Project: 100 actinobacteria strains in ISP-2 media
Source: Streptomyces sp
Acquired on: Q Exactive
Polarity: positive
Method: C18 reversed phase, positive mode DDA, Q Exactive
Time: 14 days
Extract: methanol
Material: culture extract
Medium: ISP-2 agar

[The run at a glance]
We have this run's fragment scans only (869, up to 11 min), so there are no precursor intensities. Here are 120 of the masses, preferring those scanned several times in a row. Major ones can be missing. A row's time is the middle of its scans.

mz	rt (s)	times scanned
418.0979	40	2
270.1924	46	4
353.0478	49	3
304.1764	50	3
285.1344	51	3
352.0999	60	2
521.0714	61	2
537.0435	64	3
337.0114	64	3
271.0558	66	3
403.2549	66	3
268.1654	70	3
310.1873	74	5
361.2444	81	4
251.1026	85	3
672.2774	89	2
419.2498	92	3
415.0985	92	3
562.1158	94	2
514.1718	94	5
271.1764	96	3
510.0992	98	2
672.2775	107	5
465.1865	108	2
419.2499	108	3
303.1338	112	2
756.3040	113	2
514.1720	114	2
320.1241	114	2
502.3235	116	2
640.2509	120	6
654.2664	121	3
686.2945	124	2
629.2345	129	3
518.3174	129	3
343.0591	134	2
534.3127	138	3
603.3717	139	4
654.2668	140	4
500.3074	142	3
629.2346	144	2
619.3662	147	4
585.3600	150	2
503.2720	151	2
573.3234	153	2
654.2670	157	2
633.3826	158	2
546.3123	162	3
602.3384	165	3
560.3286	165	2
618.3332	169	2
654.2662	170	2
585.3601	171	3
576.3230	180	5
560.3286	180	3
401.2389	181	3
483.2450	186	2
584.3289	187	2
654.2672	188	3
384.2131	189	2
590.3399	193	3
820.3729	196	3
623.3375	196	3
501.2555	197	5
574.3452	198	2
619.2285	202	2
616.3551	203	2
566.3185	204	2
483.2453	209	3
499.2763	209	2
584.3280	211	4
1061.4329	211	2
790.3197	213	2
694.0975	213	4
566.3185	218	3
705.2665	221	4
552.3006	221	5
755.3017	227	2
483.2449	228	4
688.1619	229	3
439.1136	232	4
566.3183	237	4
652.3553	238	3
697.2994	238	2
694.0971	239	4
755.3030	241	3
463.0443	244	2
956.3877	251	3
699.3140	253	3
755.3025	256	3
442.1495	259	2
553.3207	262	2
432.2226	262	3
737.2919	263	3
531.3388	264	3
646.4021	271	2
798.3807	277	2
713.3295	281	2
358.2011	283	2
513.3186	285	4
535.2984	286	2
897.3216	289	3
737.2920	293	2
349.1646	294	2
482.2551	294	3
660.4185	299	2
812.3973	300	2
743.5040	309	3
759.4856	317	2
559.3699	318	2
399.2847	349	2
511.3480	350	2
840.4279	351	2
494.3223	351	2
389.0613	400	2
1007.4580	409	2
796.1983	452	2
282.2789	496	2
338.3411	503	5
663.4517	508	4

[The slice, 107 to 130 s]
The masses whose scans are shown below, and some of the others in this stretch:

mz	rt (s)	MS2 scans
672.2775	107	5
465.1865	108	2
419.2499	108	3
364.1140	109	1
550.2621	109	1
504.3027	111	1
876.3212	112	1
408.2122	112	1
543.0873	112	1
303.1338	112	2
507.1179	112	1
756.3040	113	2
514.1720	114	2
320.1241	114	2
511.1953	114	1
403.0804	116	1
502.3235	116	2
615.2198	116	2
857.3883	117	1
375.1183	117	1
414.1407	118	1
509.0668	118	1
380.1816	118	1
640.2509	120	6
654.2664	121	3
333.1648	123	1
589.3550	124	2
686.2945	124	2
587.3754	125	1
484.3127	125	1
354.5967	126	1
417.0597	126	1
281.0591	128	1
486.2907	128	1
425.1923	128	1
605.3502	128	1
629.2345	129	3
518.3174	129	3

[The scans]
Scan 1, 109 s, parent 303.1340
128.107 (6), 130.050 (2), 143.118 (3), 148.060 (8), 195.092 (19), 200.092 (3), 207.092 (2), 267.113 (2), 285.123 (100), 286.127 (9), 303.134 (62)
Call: Composition C16H19N2O4+; not identified further. (p = 0.99).
Fragment ions: m/z 128.107 C7H14NO+; m/z 148.060 C5H10NO4+; m/z 195.092 C13H11N2+; m/z 285.123 C16H17N2O3+; m/z 303.134 C16H19N2O4+ (precursor)

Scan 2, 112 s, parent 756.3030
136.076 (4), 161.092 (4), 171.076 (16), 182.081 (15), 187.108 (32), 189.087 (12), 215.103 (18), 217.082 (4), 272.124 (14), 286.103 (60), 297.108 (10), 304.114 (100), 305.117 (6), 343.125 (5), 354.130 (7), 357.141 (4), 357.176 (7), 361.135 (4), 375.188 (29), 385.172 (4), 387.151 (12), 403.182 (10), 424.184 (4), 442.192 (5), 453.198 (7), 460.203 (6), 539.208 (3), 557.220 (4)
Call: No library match. Candidate ion formulas, none certain: C30H50N3O19+, score 0.18. Fragments with one fitting formula: 171.076 C7H11N2O3+.

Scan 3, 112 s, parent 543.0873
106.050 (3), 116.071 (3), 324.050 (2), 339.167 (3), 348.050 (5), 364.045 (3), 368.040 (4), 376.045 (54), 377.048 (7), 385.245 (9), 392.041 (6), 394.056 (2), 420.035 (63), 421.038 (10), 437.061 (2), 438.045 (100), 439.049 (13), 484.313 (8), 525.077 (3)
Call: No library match. Candidate ion formulas, none certain: C24H19N2O13+, score 0.20.

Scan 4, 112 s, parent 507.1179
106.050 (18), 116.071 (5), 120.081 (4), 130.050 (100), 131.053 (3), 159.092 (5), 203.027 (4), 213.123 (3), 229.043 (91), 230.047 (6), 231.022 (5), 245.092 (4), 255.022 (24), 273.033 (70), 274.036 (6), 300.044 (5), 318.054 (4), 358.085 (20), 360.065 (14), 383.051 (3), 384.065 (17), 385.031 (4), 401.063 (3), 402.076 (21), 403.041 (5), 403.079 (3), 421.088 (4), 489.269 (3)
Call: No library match. No formula scored well. Fragments with one fitting formula: 130.050 C5H8NO3+, 116.071 C5H10NO2+, 106.050 C3H8NO3+.

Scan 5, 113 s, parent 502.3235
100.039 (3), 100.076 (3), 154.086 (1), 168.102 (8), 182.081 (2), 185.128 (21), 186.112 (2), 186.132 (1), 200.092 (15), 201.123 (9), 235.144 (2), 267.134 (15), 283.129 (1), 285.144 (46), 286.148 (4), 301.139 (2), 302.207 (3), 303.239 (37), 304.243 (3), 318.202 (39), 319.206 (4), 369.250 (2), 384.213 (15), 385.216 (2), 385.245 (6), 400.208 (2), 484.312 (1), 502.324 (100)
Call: C23H44N5O7+; most likely C23H43N5O7 as [M+H]+. No structure assigned. (p = 0.96).
Fragment ions: m/z 100.039 C4H6NO2+; m/z 100.076 C5H10NO+; m/z 168.102 C9H14NO2+; m/z 185.128 C9H17N2O2+; m/z 200.092 C9H14NO4+; m/z 267.134 C13H19N2O4+; m/z 285.144 C13H21N2O5+; m/z 302.207 C14H28N3O4+; m/z 303.239 C14H31N4O3+; m/z 318.202 C14H28N3O5+; m/z 384.213 C18H30N3O6+; m/z 385.245 C18H33N4O5+; m/z 502.324 C23H44N5O7+ (precursor)

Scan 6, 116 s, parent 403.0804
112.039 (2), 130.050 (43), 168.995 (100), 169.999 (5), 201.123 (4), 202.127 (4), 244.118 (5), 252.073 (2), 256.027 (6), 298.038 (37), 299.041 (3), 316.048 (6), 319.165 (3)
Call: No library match. Candidate ion formulas, none certain: C15H19N2O9S+, score 0.73. Top candidate: [M+H]+ of C15H18N2O9S. Under C15H19N2O9S+: fragments: 316.048 C12H14NO7S+, 298.038 C12H12NO6S+, 256.027 C10H10NO5S+, 168.995 C7H5O3S+, 130.050 C5H8NO3+.

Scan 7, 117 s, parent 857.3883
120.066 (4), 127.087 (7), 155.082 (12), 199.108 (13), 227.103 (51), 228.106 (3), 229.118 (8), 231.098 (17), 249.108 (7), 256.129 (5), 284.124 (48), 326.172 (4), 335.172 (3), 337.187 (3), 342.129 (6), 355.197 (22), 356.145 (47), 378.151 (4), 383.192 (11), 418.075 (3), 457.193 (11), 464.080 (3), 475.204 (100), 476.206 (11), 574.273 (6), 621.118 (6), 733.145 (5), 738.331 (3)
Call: Ion formula probably C36H57N8O16+. This ion alone may not settle the call. (p = 0.71).
Fragment ions: m/z 120.066 C4H10NO3+; m/z 127.087 C6H11N2O+; m/z 155.082 C7H11N2O2+; m/z 199.108 C9H15N2O3+; m/z 227.103 C10H15N2O4+; m/z 231.098 C9H15N2O5+; m/z 249.108 C9H17N2O6+

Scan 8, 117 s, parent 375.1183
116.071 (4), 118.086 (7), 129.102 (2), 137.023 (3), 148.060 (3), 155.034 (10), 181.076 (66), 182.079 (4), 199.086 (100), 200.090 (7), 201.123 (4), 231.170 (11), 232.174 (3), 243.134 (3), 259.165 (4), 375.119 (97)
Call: C18H19N2O7+; most likely C18H18N2O7 as [M+H]+. No structure assigned. (p = 0.94).
Ranked candidates for C18H18N2O7 [M+H]+: O=C(O)C1OC(OCc2nccc3c2[nH]c2ccccc23)C(O)C(O)C1O (in silico), p=12%; something else, p=88%
Fragment ions: m/z 118.086 C5H12NO2+; m/z 155.034 C7H7O4+; m/z 181.076 C12H9N2+; m/z 199.086 C12H11N2O+; m/z 375.119 C18H19N2O7+ (precursor)

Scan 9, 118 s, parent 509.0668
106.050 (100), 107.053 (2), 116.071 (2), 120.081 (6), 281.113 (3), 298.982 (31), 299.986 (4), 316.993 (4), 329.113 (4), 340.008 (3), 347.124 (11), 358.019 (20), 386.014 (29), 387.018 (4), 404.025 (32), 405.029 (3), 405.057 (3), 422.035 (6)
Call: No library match. No formula scored well. Fragments with one fitting formula: 120.081 C8H10N+, 106.050 C3H8NO3+.

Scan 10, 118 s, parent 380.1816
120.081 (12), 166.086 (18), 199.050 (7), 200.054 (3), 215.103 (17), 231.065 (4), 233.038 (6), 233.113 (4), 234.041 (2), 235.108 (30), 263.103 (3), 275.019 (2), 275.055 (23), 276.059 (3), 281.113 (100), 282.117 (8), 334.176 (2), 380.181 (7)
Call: Tentatively Val-Asp-Phe, CC(C)C(N)C(=O)NC(CC(=O)O)C(=O)NC(Cc1ccccc1)C(=O)O or a related isomer (C18H25N3O6, [M+H]+). (p = 0.51).
Ranked candidates for C18H25N3O6 [M+H]+: Val-Asp-Phe, CC(C)C(N)C(=O)NC(CC(=O)O)C(=O)NC(Cc1ccccc1)C(=O)O, p=36%; something else, p=64%
Fragment ions: m/z 120.081 C8H10N+; m/z 166.086 C9H12NO2+; m/z 199.050 C11H7N2O2+; m/z 215.103 C9H15N2O4+; m/z 235.108 C12H15N2O3+; m/z 281.113 C13H17N2O5+; m/z 380.181 C18H26N3O6+ (precursor)

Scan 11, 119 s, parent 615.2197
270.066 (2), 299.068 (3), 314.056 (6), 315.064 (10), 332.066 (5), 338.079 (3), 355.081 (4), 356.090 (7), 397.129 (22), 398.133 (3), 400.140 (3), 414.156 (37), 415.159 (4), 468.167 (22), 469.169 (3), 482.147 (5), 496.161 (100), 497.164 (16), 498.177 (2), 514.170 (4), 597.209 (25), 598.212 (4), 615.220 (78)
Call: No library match. Candidate ion formulas, none certain: C30H35N2O12+, score 0.15. Losses from the precursor: H2O to 597.209.

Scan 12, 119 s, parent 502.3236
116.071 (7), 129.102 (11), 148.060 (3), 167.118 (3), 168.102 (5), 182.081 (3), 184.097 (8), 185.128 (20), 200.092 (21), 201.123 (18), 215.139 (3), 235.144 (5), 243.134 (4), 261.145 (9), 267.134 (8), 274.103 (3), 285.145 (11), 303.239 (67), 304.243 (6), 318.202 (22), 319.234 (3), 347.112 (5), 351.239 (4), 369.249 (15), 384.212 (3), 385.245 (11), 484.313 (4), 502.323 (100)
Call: C23H44N5O7+; most likely C23H43N5O7 as [M+H]+. No structure assigned. (p = 0.95).
Fragment ions: m/z 116.071 C5H10NO2+; m/z 129.102 C6H13N2O+; m/z 148.060 C5H10NO4+; m/z 167.118 C9H15N2O+; m/z 168.102 C9H14NO2+; m/z 182.081 C9H12NO3+; m/z 184.097 C9H14NO3+; m/z 185.128 C9H17N2O2+; m/z 200.092 C9H14NO4+; m/z 215.139 C10H19N2O3+; m/z 235.144 C13H19N2O2+; m/z 243.134 C11H19N2O4+; m/z 261.145 C11H21N2O5+; m/z 267.134 C13H19N2O4+; m/z 274.103 C10H16N3O6+; m/z 285.145 C13H21N2O5+; m/z 303.239 C14H31N4O3+; m/z 318.202 C14H28N3O5+; m/z 319.234 C14H31N4O4+; m/z 369.249 C18H33N4O4+; m/z 384.212 C18H30N3O6+; m/z 385.245 C18H33N4O5+; m/z 484.313 C23H42N5O6+; m/z 502.323 C23H44N5O7+ (precursor)

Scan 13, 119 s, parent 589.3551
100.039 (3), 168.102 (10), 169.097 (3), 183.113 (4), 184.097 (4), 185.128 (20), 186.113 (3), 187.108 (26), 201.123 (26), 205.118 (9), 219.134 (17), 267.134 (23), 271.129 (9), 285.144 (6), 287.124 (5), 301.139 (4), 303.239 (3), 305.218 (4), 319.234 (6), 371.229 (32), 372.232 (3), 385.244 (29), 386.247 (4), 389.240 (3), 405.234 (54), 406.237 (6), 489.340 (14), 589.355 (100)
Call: C26H49N6O9+; most likely C26H48N6O9 as [M+H]+. No structure assigned. (p = 0.93). Class: Fatty Acyls.
Fragment ions: m/z 100.039 C4H6NO2+; m/z 168.102 C9H14NO2+; m/z 169.097 C8H13N2O2+; m/z 183.113 C9H15N2O2+; m/z 184.097 C9H14NO3+; m/z 185.128 C9H17N2O2+; m/z 186.113 C9H16NO3+; m/z 187.108 C8H15N2O3+; m/z 205.118 C8H17N2O4+; m/z 219.134 C9H19N2O4+; m/z 271.129 C12H19N2O5+; m/z 303.239 C14H31N4O3+; m/z 305.218 C13H29N4O4+; m/z 319.234 C14H31N4O4+; m/z 389.240 C17H33N4O6+; m/z 405.234 C17H33N4O7+; m/z 489.340 C22H45N6O6+; m/z 589.355 C26H49N6O9+ (precursor)

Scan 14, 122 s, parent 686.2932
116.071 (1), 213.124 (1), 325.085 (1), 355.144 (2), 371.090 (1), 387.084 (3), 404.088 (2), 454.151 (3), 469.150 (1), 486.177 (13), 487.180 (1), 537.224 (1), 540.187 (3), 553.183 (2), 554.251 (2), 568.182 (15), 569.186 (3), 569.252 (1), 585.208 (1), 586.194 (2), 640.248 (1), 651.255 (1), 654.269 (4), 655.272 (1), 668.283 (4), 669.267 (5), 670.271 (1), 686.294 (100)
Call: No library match. Candidate ion formulas, none certain: C34H44N3O12+, score 0.33. Losses from the precursor: NH3 to 669.267, H2O to 668.283, CH4O to 654.269, C5H8O4 to 554.251. Fragments with one fitting formula: 116.071 C5H10NO2+.

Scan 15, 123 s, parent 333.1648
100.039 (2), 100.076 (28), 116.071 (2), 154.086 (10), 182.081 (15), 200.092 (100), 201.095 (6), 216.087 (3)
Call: C14H25N2O7+; most likely C14H24N2O7 as [M+H]+. No structure assigned. This scan alone may not settle the call. (p = 0.85).
Fragment ions: m/z 100.076 C5H10NO+; m/z 154.086 C8H12NO2+; m/z 182.081 C9H12NO3+; m/z 200.092 C9H14NO4+

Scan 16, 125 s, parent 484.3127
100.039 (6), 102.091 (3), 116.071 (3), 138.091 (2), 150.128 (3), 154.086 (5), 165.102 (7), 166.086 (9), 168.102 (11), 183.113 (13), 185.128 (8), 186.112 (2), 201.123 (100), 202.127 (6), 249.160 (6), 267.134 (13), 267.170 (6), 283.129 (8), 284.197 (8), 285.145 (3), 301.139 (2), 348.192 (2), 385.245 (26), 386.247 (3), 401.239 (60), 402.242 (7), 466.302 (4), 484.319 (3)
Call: C23H42N5O6+; most likely C23H41N5O6 as [M+H]+. No structure assigned. (p = 0.84).
Fragment ions: m/z 100.039 C4H6NO2+; m/z 154.086 C8H12NO2+; m/z 165.102 C9H13N2O+; m/z 166.086 C9H12NO2+; m/z 168.102 C9H14NO2+; m/z 183.113 C9H15N2O2+; m/z 185.128 C9H17N2O2+; m/z 249.160 C14H21N2O2+; m/z 267.134 C13H19N2O4+; m/z 267.170 C14H23N2O3+; m/z 283.129 C13H19N2O5+; m/z 284.197 C14H26N3O3+; m/z 385.245 C18H33N4O5+; m/z 401.239 C18H33N4O6+

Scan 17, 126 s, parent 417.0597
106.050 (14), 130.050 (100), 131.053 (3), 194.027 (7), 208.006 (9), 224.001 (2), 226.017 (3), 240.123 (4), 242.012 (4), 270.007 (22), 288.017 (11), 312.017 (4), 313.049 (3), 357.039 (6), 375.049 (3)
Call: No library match. Candidate ion formulas, none certain: C15H17N2O10S+, score 0.71. Top candidate: [M+H]+ of C15H16N2O10S. Under C15H17N2O10S+: fragments: 357.039 C13H13N2O8S+, 288.017 C10H10NO7S+, 270.007 C10H8NO6S+, 208.006 C9H6NO3S+, 194.027 C9H8NO2S+, 130.050 C5H8NO3+, 106.050 C3H8NO3+. Losses from the precursor: C5H7NO3 to 288.017.

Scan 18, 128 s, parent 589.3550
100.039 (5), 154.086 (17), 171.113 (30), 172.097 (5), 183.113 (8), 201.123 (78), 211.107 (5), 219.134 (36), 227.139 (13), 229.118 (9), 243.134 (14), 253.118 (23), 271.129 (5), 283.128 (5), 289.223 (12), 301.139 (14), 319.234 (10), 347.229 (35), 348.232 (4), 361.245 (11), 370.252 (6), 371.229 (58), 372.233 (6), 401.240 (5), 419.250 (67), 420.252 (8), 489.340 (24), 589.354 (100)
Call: C26H49N6O9+; most likely C26H48N6O9 as [M+H]+. No structure assigned. (p = 0.96). Class: Fatty Acyls.
Fragment ions: m/z 100.039 C4H6NO2+; m/z 154.086 C8H12NO2+; m/z 171.113 C8H15N2O2+; m/z 172.097 C8H14NO3+; m/z 183.113 C9H15N2O2+; m/z 211.107 C10H15N2O3+; m/z 219.134 C9H19N2O4+; m/z 227.139 C11H19N2O3+; m/z 229.118 C10H17N2O4+; m/z 243.134 C11H19N2O4+; m/z 283.128 C13H19N2O5+; m/z 289.223 C13H29N4O3+; m/z 319.234 C14H31N4O4+; m/z 347.229 C15H31N4O5+; m/z 361.245 C16H33N4O5+; m/z 401.240 C18H33N4O6+; m/z 419.250 C18H35N4O7+; m/z 489.340 C22H45N6O6+; m/z 589.354 C26H49N6O9+ (precursor)

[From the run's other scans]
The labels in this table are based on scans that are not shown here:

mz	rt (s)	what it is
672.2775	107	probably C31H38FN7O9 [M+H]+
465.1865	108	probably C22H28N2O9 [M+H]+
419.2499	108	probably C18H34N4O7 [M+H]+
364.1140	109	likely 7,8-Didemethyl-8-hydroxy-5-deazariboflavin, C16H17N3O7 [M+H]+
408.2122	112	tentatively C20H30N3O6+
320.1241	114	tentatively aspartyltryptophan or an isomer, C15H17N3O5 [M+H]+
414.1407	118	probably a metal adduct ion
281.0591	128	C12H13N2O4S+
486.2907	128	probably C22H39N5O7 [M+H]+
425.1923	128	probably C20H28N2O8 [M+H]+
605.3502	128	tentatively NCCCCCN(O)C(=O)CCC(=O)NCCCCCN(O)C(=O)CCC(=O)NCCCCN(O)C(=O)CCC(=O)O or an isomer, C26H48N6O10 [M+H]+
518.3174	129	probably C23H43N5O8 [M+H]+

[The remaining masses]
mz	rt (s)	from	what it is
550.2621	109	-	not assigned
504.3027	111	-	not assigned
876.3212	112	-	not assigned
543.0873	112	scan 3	not assigned
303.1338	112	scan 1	C16H19N2O4+
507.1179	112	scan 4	not assigned
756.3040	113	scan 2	not assigned
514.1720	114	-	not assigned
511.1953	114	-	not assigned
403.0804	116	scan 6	not assigned
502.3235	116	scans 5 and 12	probably C23H43N5O7 [M+H]+
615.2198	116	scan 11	not assigned
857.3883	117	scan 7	tentatively C36H57N8O16+
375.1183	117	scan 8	probably C18H18N2O7 [M+H]+
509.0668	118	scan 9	not assigned
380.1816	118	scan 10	tentatively Val-Asp-Phe or an isomer, C18H25N3O6 [M+H]+
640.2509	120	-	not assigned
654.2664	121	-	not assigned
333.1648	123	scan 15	probably C14H24N2O7 [M+H]+
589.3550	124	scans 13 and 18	probably C26H48N6O9 [M+H]+
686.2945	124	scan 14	not assigned
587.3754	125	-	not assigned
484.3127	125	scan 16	probably C23H41N5O6 [M+H]+
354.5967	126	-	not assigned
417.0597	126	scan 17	not assigned
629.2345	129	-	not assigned